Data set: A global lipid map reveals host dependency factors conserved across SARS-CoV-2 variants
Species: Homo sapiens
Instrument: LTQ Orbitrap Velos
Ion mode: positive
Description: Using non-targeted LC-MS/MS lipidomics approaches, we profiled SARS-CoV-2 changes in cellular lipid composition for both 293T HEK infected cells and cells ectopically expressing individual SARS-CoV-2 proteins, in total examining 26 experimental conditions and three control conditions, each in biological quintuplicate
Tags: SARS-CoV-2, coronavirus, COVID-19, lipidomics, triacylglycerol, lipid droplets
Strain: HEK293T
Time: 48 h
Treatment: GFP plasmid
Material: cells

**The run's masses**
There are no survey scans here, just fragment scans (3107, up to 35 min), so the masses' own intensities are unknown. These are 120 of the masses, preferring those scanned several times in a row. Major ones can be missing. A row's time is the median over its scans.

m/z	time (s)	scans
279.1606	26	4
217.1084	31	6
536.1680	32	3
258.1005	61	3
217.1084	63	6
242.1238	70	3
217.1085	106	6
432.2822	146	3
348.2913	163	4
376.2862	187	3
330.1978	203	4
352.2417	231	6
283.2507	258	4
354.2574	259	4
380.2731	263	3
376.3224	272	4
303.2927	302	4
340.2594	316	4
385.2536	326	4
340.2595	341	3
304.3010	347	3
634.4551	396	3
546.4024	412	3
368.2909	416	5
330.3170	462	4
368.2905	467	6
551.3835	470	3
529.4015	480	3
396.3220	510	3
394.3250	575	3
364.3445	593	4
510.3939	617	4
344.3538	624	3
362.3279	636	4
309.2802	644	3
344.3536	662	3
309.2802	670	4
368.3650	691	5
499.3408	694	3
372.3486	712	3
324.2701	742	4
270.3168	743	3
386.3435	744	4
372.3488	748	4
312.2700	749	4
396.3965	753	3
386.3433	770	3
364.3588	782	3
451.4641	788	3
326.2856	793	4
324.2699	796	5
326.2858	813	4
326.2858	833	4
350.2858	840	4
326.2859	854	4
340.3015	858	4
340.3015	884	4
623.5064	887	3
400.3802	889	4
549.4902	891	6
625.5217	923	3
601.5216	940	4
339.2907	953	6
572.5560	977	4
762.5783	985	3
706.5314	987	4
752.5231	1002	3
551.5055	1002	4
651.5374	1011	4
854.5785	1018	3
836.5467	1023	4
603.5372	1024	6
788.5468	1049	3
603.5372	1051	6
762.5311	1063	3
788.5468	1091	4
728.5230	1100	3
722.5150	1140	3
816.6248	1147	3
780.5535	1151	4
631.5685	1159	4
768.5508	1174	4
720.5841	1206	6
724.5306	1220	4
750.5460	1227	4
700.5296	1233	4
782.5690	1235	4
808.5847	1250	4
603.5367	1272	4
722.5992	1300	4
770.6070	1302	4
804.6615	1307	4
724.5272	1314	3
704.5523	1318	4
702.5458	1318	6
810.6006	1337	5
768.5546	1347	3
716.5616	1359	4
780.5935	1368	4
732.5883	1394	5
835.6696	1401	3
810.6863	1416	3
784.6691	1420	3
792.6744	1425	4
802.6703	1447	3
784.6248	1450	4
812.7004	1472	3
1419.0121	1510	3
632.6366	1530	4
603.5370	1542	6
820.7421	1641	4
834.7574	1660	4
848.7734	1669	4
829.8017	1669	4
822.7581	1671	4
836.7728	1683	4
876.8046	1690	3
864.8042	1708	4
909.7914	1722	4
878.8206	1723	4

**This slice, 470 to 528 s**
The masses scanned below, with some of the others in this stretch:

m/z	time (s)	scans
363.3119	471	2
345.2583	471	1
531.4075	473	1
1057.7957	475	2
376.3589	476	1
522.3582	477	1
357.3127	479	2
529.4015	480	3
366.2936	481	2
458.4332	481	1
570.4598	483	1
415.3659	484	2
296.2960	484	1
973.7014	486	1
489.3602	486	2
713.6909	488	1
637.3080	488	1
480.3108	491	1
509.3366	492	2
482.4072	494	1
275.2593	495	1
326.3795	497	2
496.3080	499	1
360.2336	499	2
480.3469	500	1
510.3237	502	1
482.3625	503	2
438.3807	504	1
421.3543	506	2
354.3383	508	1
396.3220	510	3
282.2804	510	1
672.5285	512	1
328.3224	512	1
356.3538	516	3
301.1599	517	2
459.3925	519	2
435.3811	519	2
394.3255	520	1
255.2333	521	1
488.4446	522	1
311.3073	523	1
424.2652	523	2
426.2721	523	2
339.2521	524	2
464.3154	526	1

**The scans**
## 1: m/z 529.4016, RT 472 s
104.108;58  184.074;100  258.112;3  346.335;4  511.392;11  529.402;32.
Fragments: 511.392 C32H51N2O3+, 104.108 C5H14NO+. Formula only (level 4): ion C32H53N2O4+; adduct uncertain.

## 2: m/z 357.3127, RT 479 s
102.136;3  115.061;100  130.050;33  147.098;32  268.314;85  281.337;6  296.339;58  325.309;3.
Composition C20H41N2O3+; not identified further. This scan alone may not settle the call. Much of the strong signal is not assigned to this ion.

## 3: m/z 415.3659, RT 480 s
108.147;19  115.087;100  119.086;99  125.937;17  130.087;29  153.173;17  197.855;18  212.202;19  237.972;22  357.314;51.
Formula candidates: C22H47N4O3+ 0.21. By mass alone: 130.087 C6H12NO2+, 119.086 C9H11+, 115.087 C5H11N2O+.

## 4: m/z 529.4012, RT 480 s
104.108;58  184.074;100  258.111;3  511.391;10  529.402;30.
Formula candidates: C32H53N2O4+ 0.85. The first would be C32H52N2O4 as [M+H]+. If C32H53N2O4+: assigned ions: 511.391 C32H51N2O3+, 104.108 C5H14NO+.

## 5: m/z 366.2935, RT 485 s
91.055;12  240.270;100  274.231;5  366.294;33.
Assigned ions: 274.231 C16H33ClN+, 240.270 C16H34N+, 91.055 C7H7+. Composition C23H41ClN+; not identified further. (p = 1.00).
Possible structures for C23H41ClN [M]+ (probability):
  CCCCCCCCCCCCCC[N+](C)(CCl)Cc1ccccc1 (in silico) (14%)
  CCCCCCCCCCCCCC[N+](C)(C)C(Cl)c1ccccc1 (in silico) (4%)
  something else (82%)

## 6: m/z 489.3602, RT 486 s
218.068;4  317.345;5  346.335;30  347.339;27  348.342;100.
Tentative composition C30H49O5+. This scan alone may not settle the call.

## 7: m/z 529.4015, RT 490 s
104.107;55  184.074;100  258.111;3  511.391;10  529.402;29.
Peaks explained: 511.391 C32H51N2O3+, 104.107 C5H14NO+. Precursor ion composition C32H53N2O4+; no structure assigned.

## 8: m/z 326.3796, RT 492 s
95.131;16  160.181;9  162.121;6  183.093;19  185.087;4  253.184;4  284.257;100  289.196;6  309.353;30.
Tentative composition C22H48N+. Much of the strong signal is not assigned to this ion.

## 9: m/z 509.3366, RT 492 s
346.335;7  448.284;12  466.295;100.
Formula candidates: C24H50N2O7P+ 0.26.

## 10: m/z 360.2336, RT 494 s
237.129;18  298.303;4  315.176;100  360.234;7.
Assigned product ions: 315.176 C23H23O+, 237.129 C17H17O+. Tentative composition C25H30NO+. (p = 0.78)

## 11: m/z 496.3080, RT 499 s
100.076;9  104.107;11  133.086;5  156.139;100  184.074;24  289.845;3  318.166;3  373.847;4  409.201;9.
Formula candidates: C30H42NO5+ 0.71. If C30H42NO5+: fragment formulas: 156.139 C9H18NO+, 104.107 C5H14NO+.

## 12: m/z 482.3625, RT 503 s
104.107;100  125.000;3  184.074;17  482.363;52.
Peaks explained: 184.074 C5H15NO4P+, 104.107 C5H14NO+. Probably LPC O-16:0, C24H52NO6P, as [M+H]+. (p = 0.84)

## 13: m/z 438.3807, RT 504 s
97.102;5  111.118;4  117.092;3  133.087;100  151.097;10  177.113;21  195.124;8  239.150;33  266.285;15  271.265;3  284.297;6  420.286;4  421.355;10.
Fragment formulas: 421.355 C23H49O6+, 239.150 C10H23O6+, 195.124 C8H19O5+, 151.097 C6H15O4+, 111.118 C8H15+, 97.102 C7H13+. C23H52NO6+; most likely C23H48O6 as [M+NH4]+. No structure assigned. (p = 0.93).
Possible structures for C23H48O6 [M+NH4]+ (probability):
  2-[2-[2-[2-(2-tridecoxyethoxy)ethoxy]ethoxy]ethoxy]ethanol, CCCCCCCCCCCCCOCCOCCOCCOCCOCCO (21%)
  something else (79%)

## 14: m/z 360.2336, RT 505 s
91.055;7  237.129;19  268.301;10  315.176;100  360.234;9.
Fragment formulas: 315.176 C23H23O+, 237.129 C17H17O+, 91.055 C7H7+. Tentative composition C25H30NO+. (p = 0.78)

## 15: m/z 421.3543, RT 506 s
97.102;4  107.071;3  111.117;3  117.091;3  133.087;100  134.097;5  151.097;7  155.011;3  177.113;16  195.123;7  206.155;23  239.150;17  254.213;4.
Appears at about the same time as scan 13, and together they fit one molecule, C23H48O6, as [M+NH4]+ there and [M+H]+ here. The ion is then C23H49O6+.
Possible structures for C23H48O6 [M+H]+ (probability):
  2-[2-[2-[2-(2-tridecoxyethoxy)ethoxy]ethoxy]ethoxy]ethanol, CCCCCCCCCCCCCOCCOCCOCCOCCOCCO (23%)
  CC(C)CCCCCCCCCCOCCOCCOCCOCCOCCO (12%)
  something else (65%)

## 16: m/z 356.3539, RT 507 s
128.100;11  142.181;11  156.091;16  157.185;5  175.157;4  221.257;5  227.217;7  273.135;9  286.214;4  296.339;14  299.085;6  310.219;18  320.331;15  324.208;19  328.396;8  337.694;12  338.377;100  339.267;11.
Tentative composition C22H46NO2+. Much of the strong signal is not assigned to this ion.

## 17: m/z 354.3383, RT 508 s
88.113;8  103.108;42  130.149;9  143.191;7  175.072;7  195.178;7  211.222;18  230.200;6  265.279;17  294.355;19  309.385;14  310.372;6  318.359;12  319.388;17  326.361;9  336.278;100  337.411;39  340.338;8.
Tentative composition C22H44NO2+. Much of the strong signal is not assigned to this ion.

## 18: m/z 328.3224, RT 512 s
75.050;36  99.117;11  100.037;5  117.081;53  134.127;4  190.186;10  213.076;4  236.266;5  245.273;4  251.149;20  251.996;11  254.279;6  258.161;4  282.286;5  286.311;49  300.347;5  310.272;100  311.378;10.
Assigned product ions: 286.311 C18H40NO+, 99.117 C7H15+. Tentative composition C20H42NO2+. Much of the strong signal is not assigned to this ion.

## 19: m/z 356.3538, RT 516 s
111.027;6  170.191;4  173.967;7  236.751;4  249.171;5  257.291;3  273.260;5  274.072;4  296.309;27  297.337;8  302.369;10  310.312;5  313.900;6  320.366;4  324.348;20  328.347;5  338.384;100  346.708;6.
Tentative composition C22H46NO2+. Much of the strong signal is not assigned to this ion.

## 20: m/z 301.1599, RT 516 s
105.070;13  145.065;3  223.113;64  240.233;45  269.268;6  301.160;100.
Assigned ions: 223.113 C16H15O+, 105.070 C8H9+. Tentative composition C22H21O+. (p = 0.60)

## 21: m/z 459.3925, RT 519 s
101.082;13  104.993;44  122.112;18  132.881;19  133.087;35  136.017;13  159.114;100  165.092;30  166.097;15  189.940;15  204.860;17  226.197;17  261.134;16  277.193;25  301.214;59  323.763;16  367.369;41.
By mass alone: 165.092 C10H13O2+, 159.114 C7H15N2O2+, 133.087 C6H13O3+, 101.082 C3H9N4+.

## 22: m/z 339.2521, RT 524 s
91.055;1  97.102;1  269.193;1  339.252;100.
Tentative composition C18H36NaO4+. This ion alone may not settle the call. (p = 0.68)

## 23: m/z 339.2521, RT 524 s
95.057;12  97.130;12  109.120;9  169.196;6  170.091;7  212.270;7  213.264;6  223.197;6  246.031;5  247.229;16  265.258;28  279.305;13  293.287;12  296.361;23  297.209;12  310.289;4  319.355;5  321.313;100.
Composition C18H36NaO4+; not identified further. This ion alone may not settle the call. Much of the strong signal is not assigned to this ion.

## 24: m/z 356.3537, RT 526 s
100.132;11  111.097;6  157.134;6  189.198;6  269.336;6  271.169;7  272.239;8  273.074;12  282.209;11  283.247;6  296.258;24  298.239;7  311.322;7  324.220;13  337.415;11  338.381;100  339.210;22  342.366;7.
Tentative composition C22H46NO2+. Much of the strong signal is not assigned to this ion.

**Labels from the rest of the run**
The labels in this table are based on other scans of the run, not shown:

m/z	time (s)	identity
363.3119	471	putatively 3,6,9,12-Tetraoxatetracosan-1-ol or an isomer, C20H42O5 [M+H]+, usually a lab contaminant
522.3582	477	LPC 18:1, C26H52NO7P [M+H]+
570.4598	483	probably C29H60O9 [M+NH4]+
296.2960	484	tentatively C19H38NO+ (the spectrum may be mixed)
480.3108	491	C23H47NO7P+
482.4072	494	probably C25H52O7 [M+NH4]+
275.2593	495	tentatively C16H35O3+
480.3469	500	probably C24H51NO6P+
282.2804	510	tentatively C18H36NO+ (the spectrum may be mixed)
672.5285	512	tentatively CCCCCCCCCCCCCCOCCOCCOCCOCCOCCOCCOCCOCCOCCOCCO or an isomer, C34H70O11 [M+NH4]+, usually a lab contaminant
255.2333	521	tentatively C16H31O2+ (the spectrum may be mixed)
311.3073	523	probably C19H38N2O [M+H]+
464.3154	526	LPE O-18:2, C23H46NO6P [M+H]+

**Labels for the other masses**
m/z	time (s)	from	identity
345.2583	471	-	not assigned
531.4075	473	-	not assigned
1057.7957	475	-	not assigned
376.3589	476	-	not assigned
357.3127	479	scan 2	probably C20H41N2O3+ (the spectrum may be mixed)
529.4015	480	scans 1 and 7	C32H53N2O4+
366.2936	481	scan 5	C23H41ClN+
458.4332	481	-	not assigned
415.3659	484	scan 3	not assigned
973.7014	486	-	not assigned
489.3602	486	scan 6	tentatively C30H49O5+
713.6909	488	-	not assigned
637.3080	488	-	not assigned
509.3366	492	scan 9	not assigned
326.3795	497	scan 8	tentatively C22H48N+ (the spectrum may be mixed)
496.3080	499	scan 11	not assigned
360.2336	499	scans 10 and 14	tentatively C25H30NO+
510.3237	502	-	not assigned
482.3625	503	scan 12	likely LPC O-16:0, C24H52NO6P [M+H]+
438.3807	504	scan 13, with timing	probably [M+NH4]+ of the molecule that gives 421.3543 (C23H48O6)
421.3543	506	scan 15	probably C23H48O6 [M+H]+
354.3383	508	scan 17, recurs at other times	tentatively C22H44NO2+ (the spectrum may be mixed) (perhaps background, or a peak's tail)
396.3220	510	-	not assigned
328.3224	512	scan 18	tentatively C20H42NO2+ (the spectrum may be mixed)
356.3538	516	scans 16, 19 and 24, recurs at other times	tentatively C22H46NO2+ (the spectrum may be mixed) (perhaps background, or a peak's tail)
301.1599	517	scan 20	tentatively C22H21O+
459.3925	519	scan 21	not assigned
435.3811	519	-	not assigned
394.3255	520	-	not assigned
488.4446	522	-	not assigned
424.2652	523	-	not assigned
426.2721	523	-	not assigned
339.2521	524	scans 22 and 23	tentatively C18H36NaO4+

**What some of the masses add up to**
- At 506 s, 2 masses probably come from one molecule, C23H48O6: 421.3543 [M+H]+ and 438.3807 [M+NH4]+.